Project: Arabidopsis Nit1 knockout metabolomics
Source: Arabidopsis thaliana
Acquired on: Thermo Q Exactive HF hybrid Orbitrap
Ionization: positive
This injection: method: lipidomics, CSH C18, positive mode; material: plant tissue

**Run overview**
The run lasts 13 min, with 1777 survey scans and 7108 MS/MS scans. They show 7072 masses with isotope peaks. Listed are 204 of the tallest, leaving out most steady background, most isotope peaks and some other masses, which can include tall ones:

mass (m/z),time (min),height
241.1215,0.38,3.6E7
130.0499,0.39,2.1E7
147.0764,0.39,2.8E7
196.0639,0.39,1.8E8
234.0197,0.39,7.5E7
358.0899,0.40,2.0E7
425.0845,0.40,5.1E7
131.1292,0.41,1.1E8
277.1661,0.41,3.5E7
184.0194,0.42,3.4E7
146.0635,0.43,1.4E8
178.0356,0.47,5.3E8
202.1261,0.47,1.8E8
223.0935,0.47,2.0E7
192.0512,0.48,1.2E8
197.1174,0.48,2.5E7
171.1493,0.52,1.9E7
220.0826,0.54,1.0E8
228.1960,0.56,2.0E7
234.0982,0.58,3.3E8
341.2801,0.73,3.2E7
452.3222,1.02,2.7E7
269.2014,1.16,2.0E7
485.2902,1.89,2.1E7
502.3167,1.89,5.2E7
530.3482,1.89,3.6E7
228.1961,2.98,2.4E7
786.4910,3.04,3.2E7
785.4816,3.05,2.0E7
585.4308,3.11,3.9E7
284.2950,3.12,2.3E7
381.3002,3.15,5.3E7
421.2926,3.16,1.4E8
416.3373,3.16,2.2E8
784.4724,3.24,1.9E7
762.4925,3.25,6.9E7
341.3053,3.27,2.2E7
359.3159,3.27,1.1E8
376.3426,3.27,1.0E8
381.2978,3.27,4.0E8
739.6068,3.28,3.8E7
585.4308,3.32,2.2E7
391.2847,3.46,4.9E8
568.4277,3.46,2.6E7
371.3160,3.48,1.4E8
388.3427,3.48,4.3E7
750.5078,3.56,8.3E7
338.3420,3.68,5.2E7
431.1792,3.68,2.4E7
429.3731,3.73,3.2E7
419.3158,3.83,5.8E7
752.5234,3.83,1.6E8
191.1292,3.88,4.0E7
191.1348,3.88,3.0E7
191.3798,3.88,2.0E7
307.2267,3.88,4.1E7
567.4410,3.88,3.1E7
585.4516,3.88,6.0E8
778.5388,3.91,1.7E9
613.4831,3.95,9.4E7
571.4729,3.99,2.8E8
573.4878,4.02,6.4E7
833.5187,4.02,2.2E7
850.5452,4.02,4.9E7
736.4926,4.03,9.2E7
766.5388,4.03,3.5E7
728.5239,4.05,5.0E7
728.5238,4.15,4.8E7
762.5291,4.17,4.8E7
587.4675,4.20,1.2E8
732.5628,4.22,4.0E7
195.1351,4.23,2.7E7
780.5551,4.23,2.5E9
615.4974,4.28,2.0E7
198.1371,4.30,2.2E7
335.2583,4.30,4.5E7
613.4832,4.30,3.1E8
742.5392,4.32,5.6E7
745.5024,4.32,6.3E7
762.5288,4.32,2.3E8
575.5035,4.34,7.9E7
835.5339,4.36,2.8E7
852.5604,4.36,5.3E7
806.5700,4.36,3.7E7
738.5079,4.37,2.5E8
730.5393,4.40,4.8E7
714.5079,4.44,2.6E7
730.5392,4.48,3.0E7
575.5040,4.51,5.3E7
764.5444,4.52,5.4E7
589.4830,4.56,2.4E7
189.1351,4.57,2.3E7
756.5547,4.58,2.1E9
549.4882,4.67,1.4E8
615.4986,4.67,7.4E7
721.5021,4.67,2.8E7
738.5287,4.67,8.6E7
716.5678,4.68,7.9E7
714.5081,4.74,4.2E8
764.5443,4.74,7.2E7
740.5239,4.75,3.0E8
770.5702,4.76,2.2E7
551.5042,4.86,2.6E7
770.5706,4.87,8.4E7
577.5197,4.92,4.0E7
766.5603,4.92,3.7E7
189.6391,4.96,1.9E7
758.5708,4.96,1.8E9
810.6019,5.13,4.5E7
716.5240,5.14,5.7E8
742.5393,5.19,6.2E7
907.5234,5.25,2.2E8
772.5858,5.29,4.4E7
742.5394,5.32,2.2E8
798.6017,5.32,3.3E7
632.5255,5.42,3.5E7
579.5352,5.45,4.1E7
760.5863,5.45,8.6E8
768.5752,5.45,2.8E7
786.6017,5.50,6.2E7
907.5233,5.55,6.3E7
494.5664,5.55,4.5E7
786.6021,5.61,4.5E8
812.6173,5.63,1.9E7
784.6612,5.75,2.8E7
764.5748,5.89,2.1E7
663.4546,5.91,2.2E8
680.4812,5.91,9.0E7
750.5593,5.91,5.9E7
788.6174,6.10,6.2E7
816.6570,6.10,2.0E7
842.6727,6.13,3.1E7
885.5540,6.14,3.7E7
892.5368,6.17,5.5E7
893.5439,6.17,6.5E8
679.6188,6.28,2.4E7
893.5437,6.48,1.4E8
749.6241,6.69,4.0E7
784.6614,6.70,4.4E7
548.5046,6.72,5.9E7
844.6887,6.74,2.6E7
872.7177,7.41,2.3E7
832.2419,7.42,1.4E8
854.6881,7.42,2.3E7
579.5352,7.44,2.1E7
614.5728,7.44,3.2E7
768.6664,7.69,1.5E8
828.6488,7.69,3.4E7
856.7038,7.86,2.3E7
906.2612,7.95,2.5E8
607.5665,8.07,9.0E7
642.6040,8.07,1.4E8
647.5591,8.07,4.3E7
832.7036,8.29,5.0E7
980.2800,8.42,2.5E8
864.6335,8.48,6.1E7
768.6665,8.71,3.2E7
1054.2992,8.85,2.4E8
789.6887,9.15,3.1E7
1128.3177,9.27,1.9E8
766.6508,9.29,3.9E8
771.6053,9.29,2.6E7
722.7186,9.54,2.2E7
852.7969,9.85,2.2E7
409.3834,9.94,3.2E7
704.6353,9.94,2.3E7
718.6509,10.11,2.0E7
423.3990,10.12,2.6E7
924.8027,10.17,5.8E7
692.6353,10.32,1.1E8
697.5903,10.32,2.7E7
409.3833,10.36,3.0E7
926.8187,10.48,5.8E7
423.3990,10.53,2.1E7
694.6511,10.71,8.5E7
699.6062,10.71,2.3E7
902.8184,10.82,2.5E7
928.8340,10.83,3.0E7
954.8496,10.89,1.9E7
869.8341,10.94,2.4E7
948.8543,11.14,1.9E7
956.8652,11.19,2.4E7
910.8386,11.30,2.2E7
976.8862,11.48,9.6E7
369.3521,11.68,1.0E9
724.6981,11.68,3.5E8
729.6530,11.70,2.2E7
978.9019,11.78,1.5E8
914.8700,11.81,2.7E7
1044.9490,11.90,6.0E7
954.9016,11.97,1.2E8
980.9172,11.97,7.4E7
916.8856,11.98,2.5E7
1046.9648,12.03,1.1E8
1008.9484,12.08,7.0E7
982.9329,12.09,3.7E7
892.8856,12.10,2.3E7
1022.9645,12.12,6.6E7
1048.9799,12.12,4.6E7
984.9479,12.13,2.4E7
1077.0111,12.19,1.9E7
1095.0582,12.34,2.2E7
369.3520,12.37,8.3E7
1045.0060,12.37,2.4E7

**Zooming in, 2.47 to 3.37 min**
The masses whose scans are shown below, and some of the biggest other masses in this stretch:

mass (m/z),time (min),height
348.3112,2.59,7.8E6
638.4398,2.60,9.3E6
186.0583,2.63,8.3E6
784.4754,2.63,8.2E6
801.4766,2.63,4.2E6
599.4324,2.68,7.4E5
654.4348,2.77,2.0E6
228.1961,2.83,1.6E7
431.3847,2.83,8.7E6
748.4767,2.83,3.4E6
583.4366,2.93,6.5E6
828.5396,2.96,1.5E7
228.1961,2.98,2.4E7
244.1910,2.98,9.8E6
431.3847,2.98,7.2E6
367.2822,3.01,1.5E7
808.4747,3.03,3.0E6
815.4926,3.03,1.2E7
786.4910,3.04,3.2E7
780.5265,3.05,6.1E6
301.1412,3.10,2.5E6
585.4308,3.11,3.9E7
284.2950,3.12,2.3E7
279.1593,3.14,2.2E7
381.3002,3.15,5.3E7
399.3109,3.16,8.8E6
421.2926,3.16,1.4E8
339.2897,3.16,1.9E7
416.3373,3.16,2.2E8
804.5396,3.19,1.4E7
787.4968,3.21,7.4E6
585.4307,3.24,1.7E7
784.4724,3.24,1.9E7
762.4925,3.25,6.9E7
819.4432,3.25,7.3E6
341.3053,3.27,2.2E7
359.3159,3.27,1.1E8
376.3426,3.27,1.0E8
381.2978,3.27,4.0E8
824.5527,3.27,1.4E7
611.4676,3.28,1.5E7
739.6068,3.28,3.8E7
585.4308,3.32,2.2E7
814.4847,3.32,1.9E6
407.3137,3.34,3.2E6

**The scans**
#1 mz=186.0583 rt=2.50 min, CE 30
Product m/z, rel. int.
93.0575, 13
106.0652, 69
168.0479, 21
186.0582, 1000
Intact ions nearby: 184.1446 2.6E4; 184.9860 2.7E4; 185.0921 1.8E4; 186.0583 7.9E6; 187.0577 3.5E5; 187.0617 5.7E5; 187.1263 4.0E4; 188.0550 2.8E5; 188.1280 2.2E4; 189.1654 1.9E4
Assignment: Best ion formula, uncertain: C8H12NO2S+. This spectrum alone may not be enough to confirm it. Estimated probability 0.81.
Peaks: 186.0582 = C8H12NO2S+ precursor; 168.0479 = C8H10NOS+ (loss of H2O); 106.0652 = C7H8N+ (loss of CH4O2S); 93.0575 = C6H7N+•

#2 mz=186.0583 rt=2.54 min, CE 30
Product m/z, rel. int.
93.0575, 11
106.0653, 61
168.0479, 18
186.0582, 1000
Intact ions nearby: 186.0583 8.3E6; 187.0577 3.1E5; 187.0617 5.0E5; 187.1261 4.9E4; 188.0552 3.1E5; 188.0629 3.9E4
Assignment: Best ion formula, uncertain: C8H12NO2S+. This spectrum alone may not be enough to confirm it. Estimated probability 0.71.
Peaks: 186.0582 = C8H12NO2S+ precursor; 168.0479 = C8H10NOS+ (loss of H2O); 106.0653 = C7H8N+ (loss of CH4O2S); 93.0575 = C6H7N+•

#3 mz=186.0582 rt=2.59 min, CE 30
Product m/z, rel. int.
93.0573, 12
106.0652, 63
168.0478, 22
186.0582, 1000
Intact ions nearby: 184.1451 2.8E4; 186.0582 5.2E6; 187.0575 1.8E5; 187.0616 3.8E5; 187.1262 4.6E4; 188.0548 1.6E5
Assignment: Best ion formula, uncertain: C8H12NO2S+. This spectrum alone may not be enough to confirm it. Estimated probability 0.58.
Peaks: 186.0582 = C8H12NO2S+ precursor; 168.0478 = C8H10NOS+ (loss of H2O); 106.0652 = C7H8N+ (loss of CH4O2S); 93.0573 = C6H7N+•

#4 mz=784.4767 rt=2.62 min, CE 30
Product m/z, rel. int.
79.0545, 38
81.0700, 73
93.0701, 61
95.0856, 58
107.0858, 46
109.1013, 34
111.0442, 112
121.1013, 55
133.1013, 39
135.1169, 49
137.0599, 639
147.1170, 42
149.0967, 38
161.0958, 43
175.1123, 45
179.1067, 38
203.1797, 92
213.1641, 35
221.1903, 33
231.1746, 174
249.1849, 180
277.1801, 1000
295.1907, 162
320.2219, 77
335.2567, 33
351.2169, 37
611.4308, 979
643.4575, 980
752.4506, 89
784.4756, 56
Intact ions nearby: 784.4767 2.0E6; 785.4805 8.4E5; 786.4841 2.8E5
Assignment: Best ion formula, uncertain: C41H71NO11P+. Estimated probability 0.85. Class: Glycerophospholipids. Another ion of the same compound would help confirm this.
Peaks: 784.4756 = C41H71NO11P+ precursor; 752.4506 = C40H67NO10P+ (loss of CH4O); 643.4575 = C39H63O7+; 611.4308 = C38H59O6+; 320.2219 = C19H30NO3+; 295.1907 = C17H27O4+; 277.1801 = C17H25O3+; 249.1849 = C16H25O2+; 231.1746 = C16H23O+; 203.1797 = C15H23+; 175.1123 = C12H15O+; 161.0958 = C11H13O+; 147.1170 = C11H15+; 137.0599 = C8H9O2+; 135.1169 = C10H15+; 111.0442 = C6H7O2+; 107.0858 = C8H11+; 95.0856 = C7H11+; 93.0701 = C7H9+; 81.0700 = C6H9+

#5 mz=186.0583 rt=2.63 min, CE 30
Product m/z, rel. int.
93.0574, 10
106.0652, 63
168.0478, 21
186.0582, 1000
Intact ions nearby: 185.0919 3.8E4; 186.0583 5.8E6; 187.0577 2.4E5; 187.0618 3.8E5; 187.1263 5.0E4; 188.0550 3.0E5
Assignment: Best ion formula, uncertain: C8H12NO2S+. This spectrum alone may not be enough to confirm it. Estimated probability 0.73.
Peaks: 186.0582 = C8H12NO2S+ precursor; 168.0478 = C8H10NOS+ (loss of H2O); 106.0652 = C7H8N+ (loss of CH4O2S); 93.0574 = C6H7N+•

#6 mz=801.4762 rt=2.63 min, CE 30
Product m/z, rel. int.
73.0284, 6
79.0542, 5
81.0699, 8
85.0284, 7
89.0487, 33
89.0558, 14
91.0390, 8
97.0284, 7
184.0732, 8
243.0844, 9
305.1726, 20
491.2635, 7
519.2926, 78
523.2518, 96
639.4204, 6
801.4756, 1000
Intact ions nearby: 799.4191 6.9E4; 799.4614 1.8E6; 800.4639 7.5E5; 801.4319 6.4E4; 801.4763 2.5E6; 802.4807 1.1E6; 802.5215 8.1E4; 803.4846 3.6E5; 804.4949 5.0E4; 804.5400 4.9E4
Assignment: Fragments with one fitting formula: 97.0284 C5H5O2+, 91.0390 C3H7O3+, 85.0284 C4H5O2+, 81.0699 C6H9+, 79.0542 C6H7+, 73.0284 C3H5O2+.

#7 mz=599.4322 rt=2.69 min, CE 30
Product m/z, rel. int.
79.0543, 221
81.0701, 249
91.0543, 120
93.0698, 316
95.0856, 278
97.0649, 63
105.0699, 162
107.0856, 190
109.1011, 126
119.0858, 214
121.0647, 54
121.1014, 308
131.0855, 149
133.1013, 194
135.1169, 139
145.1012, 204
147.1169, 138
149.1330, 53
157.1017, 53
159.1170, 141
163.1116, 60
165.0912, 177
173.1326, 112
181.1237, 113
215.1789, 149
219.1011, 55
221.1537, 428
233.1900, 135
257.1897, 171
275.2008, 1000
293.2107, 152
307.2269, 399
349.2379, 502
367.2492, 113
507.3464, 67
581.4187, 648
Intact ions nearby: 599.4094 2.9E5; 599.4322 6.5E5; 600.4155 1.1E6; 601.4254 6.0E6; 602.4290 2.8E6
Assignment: Best ion formula, uncertain: C37H59O6+. Estimated probability 0.70.
Peaks: 367.2492 = C21H35O5+; 349.2379 = C21H33O4+; 307.2269 = C19H31O3+; 293.2107 = C18H29O3+; 275.2008 = C18H27O2+; 257.1897 = C18H25O+; 233.1900 = C16H25O+; 221.1537 = C14H21O2+; 219.1011 = C13H15O3+; 215.1789 = C16H23+; 173.1326 = C13H17+; 165.0912 = C10H13O2+; 163.1116 = C11H15O+; 159.1170 = C12H15+; 157.1017 = C12H13+; 149.1330 = C11H17+; 147.1169 = C11H15+; 145.1012 = C11H13+; 135.1169 = C10H15+; 133.1013 = C10H13+; 131.0855 = C10H11+; 121.0647 = C8H9O+; 119.0858 = C9H11+; 109.1011 = C8H13+; 107.0856 = C8H11+; 105.0699 = C8H9+; 97.0649 = C6H9O+; 95.0856 = C7H11+; 93.0698 = C7H9+; 91.0543 = C7H7+; 81.0701 = C6H9+; 79.0543 = C6H7+

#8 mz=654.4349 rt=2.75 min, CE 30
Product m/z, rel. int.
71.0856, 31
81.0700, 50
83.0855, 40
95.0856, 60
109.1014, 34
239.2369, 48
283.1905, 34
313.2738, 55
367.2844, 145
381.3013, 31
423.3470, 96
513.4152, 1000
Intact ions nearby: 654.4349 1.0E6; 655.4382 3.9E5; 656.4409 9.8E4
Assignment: Best ion formula, uncertain: C32H65NO10P+. Estimated probability 0.64.
Peaks: 513.4152 = C30H57O6+; 423.3470 = C26H47O4+; 367.2844 = C22H39O4+; 313.2738 = C19H37O3+; 239.2369 = C16H31O+; 95.0856 = C7H11+; 83.0855 = C6H11+; 81.0700 = C6H9+

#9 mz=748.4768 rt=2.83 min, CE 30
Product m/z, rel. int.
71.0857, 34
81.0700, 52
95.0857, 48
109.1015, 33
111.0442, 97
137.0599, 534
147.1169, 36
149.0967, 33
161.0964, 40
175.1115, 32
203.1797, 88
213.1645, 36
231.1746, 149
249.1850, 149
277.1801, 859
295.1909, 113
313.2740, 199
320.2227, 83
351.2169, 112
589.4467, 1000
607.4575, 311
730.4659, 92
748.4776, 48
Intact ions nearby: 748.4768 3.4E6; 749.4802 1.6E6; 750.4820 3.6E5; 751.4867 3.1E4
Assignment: Best ion formula, uncertain: C38H71NO11P+. Estimated probability 0.52.
Peaks: 748.4776 = C38H71NO11P+ precursor; 730.4659 = C38H69NO10P+ (loss of H2O); 607.4575 = C36H63O7+; 589.4467 = C36H61O6+; 351.2169 = C20H31O5+; 320.2227 = C19H30NO3+; 313.2740 = C19H37O3+; 295.1909 = C17H27O4+; 277.1801 = C17H25O3+; 249.1850 = C16H25O2+; 231.1746 = C16H23O+; 203.1797 = C15H23+; 161.0964 = C11H13O+; 137.0599 = C8H9O2+; 111.0442 = C6H7O2+; 95.0857 = C7H11+; 81.0700 = C6H9+

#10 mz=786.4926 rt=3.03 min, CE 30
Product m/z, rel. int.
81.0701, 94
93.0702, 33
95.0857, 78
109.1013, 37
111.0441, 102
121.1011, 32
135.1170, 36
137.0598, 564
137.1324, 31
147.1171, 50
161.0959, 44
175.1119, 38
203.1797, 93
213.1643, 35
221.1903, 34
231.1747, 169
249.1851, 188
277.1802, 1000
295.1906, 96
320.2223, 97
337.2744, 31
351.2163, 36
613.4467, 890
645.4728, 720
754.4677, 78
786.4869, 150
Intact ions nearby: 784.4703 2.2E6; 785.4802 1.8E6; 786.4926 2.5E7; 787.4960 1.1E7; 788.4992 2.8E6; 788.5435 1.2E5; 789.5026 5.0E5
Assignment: Composition C41H73NO11P+; not identified further. Estimated probability 0.93. Class: Glycerophospholipids. Another ion of the same compound would help confirm this.
Peaks: 786.4869 = C41H73NO11P+ precursor; 754.4677 = C40H69NO10P+ (loss of CH4O); 645.4728 = C39H65O7+; 613.4467 = C38H61O6+; 320.2223 = C19H30NO3+; 295.1906 = C17H27O4+; 277.1802 = C17H25O3+; 249.1851 = C16H25O2+; 231.1747 = C16H23O+; 203.1797 = C15H23+; 161.0959 = C11H13O+; 147.1171 = C11H15+; 137.0598 = C8H9O2+; 111.0441 = C6H7O2+; 95.0857 = C7H11+; 81.0701 = C6H9+

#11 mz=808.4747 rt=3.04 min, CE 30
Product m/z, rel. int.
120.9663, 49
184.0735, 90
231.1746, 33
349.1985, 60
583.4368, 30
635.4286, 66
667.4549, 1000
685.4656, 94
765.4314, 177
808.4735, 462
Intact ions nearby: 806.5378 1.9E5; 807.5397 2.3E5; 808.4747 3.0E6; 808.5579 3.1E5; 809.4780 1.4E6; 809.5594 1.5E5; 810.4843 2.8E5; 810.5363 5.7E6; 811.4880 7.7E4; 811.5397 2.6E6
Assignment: Composition C41H72NNaO11P+; not identified further. Estimated probability 0.95. Class: Glycerophospholipids.
Peaks: 808.4735 = C41H72NNaO11P+ precursor; 765.4314 = C39H67NaO11P+ (loss of C2H5N); 667.4549 = C39H64NaO7+; 349.1985 = C18H30NaO5+

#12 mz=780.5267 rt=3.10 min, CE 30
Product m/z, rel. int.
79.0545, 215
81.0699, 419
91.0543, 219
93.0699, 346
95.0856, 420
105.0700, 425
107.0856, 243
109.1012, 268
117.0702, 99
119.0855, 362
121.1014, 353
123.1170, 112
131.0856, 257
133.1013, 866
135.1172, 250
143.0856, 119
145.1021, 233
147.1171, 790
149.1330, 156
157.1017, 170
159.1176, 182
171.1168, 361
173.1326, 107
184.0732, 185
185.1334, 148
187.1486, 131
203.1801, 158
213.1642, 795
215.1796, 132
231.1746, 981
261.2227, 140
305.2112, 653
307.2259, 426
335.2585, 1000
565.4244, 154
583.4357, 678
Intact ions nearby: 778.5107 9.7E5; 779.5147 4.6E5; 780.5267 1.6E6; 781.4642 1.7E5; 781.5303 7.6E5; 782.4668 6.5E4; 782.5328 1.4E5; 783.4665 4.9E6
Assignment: Best ion formula, uncertain: C43H74NO11+. Estimated probability 0.59.
Peaks: 583.4357 = C37H59O5+; 335.2585 = C21H35O3+; 305.2112 = C19H29O3+; 231.1746 = C16H23O+; 215.1796 = C16H23+; 213.1642 = C16H21+; 203.1801 = C15H23+; 187.1486 = C14H19+; 185.1334 = C14H17+; 173.1326 = C13H17+; 171.1168 = C13H15+; 159.1176 = C12H15+; 157.1017 = C12H13+; 149.1330 = C11H17+; 147.1171 = C11H15+; 145.1021 = C11H13+; 143.0856 = C11H11+; 135.1172 = C10H15+; 133.1013 = C10H13+; 131.0856 = C10H11+; 123.1170 = C9H15+; 119.0855 = C9H11+; 117.0702 = C9H9+; 109.1012 = C8H13+; 107.0856 = C8H11+; 105.0700 = C8H9+; 95.0856 = C7H11+; 93.0699 = C7H9+; 91.0543 = C7H7+; 81.0699 = C6H9+; 79.0545 = C6H7+

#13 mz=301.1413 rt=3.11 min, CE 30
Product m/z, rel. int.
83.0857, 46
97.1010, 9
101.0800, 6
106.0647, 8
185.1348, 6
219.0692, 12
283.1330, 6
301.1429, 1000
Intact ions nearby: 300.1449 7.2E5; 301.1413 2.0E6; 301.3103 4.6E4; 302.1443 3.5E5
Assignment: [M+Na]+ of C16H22O4; a weak lead is Dibutyl phthalate, CCCCOC(=O)c1ccccc1C(=O)OCCCC or something close to it. Estimated probability 0.54. Class: Benzene and substituted derivatives. Another ion of the same compound would help confirm this.
Peaks: 301.1429 = C16H22NaO4+ precursor; 97.1010 = C7H13+; 83.0857 = C6H11+

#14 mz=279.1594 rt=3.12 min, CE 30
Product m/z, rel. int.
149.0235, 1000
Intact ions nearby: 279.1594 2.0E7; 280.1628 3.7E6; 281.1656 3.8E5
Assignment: [M+H]+ of C16H22O4; a weak lead is Dibutyl phthalate, CCCCOC(=O)c1ccccc1C(=O)OCCCC or something close to it. Estimated probability 0.58. Class: Benzene and substituted derivatives.
Ranked candidates for C16H22O4 [M+H]+: Dibutyl phthalate, CCCCOC(=O)c1ccccc1C(=O)OCCCC 44%; Diisobutyl phthalate, CC(C)COC(=O)c1ccccc1C(=O)OCC(C)C 7%; Octyl hydrogen phthalate, CCCCCCCCOC(=O)c1ccccc1C(=O)O 5%; none of these 44%
Peaks: 149.0235 = C8H5O3+

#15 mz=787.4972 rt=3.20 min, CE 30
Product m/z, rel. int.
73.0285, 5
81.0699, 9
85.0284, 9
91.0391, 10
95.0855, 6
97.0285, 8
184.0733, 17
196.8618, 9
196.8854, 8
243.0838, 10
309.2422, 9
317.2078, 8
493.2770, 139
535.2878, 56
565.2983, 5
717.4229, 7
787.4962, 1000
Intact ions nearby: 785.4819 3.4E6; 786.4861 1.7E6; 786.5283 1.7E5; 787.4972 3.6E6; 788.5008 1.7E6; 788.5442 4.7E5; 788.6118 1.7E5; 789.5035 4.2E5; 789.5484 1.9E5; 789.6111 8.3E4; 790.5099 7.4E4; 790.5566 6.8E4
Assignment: Fragments with one fitting formula: 97.0285 C5H5O2+, 91.0391 C3H7O3+, 85.0284 C4H5O2+, 81.0699 C6H9+.

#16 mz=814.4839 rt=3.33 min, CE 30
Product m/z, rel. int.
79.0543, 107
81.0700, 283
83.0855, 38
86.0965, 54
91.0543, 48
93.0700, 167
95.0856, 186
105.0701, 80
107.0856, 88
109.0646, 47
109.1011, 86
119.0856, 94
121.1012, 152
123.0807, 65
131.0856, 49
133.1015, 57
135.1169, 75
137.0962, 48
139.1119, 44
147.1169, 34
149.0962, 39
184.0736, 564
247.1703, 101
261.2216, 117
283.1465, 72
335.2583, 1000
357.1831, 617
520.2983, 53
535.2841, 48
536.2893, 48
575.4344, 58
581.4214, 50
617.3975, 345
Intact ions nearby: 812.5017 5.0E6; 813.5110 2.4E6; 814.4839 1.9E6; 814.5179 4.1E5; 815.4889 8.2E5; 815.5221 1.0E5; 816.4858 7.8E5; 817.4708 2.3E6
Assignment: Fragments with one fitting formula: 135.1169 C10H15+, 133.1015 C10H13+, 123.0807 C8H11O+, 119.0856 C9H11+, 109.1011 C8H13+, 107.0856 C8H11+, 105.0701 C8H9+, 95.0856 C7H11+, 93.0700 C7H9+, 86.0965 C5H12N+, 81.0700 C6H9+, 79.0543 C6H7+.

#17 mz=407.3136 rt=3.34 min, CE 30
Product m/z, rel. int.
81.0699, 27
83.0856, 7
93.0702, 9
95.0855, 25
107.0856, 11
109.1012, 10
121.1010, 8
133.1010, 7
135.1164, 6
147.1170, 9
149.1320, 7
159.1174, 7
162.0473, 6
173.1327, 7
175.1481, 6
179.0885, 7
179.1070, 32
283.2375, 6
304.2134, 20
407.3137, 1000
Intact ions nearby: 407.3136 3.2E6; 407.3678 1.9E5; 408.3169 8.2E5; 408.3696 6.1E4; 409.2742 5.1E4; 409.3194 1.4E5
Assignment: Ranked ion formulas (unconfirmed): C23H44NaO4+ 0.66. The first would be C23H44O4 as [M+Na]+. Under C23H44NaO4+: assigned product ions: 179.1070 C11H15O2+, 175.1481 C13H19+, 173.1327 C13H17+, 159.1174 C12H15+, 149.1320 C11H17+, 147.1170 C11H15+, 135.1164 C10H15+, 133.1010 C10H13+, 109.1012 C8H13+, 107.0856 C8H11+, 95.0855 C7H11+, 93.0702 C7H9+, 83.0856 C6H11+, 81.0699 C6H9+.

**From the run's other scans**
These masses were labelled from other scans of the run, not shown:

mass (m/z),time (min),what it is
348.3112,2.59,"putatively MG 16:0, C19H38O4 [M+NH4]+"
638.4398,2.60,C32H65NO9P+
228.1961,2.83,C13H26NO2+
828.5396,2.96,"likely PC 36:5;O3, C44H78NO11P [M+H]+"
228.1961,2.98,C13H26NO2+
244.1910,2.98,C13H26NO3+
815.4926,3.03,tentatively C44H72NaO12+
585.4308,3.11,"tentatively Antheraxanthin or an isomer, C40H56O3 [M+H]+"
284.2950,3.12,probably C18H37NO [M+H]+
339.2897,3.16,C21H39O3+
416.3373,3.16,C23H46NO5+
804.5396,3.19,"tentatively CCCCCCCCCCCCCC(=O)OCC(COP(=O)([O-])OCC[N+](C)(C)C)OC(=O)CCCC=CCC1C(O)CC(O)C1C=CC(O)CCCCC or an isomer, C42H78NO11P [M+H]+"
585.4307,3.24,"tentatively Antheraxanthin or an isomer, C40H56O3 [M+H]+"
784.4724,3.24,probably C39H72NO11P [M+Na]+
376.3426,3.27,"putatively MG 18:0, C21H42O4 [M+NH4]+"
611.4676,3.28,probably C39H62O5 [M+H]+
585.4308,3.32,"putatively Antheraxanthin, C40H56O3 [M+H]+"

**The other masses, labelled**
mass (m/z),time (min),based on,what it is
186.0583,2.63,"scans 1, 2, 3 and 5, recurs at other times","tentatively C8H12NO2S+ (perhaps background, or a peak's tail)"
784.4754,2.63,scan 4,tentatively C41H71NO11P+
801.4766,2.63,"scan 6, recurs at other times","unknown (perhaps background, or a peak's tail)"
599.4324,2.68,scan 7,tentatively C37H59O6+
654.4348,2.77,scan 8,tentatively C32H65NO10P+
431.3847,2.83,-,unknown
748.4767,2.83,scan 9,tentatively C38H71NO11P+
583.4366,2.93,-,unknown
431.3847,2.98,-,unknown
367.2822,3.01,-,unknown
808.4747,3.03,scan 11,C41H72NNaO11P+
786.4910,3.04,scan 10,probably C41H73NO11P+
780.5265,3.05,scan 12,tentatively C43H74NO11+
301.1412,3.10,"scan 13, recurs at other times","tentatively Dibutyl phthalate or an isomer, C16H22O4 [M+Na]+, usually a lab contaminant (perhaps background, or a peak's tail)"
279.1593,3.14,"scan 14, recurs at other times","tentatively Dibutyl phthalate or an isomer, C16H22O4 [M+H]+, usually a lab contaminant (perhaps background, or a peak's tail)"
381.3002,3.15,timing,probably [M+H-H2O]+ of the molecule that gives 416.3373 (C23H42O5)
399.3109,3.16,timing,probably [M+H]+ of the molecule that gives 416.3373 (C23H42O5)
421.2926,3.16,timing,probably [M+Na]+ of the molecule that gives 416.3373 (C23H42O5)
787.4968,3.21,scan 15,unknown
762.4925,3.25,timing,probably [M+H]+ of the molecule that gives 784.4724 (C39H72NO11P)
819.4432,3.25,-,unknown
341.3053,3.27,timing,probably [M+H-H2O]+ of the molecule that gives 376.3426 (putatively MG 18:0)
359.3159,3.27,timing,probably [M+H]+ of the molecule that gives 376.3426 (putatively MG 18:0)
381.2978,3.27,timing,probably [M+Na]+ of the molecule that gives 376.3426 (putatively MG 18:0)
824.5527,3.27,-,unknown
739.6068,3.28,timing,probably [2M+Na]+ of the molecule that gives 376.3426 (putatively MG 18:0)
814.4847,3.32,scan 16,unknown
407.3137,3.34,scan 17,unknown

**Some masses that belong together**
- At 3.16 min, 4 masses probably come from one molecule, C23H42O5: 416.3373 [M+NH4]+, 399.3109 [M+H]+, 421.2926 [M+Na]+ and 381.3002 [M+H-H2O]+.
- At 3.24 min, 2 masses probably come from one molecule, C39H72NO11P: 784.4724 [M+Na]+ and 762.4925 [M+H]+.
- At 3.27 min, 5 masses probably come from one molecule, putatively MG 18:0 (C21H42O4): 376.3426 [M+NH4]+, 359.3159 [M+H]+, 381.2978 [M+Na]+, 341.3053 [M+H-H2O]+ and 739.6068 [2M+Na]+.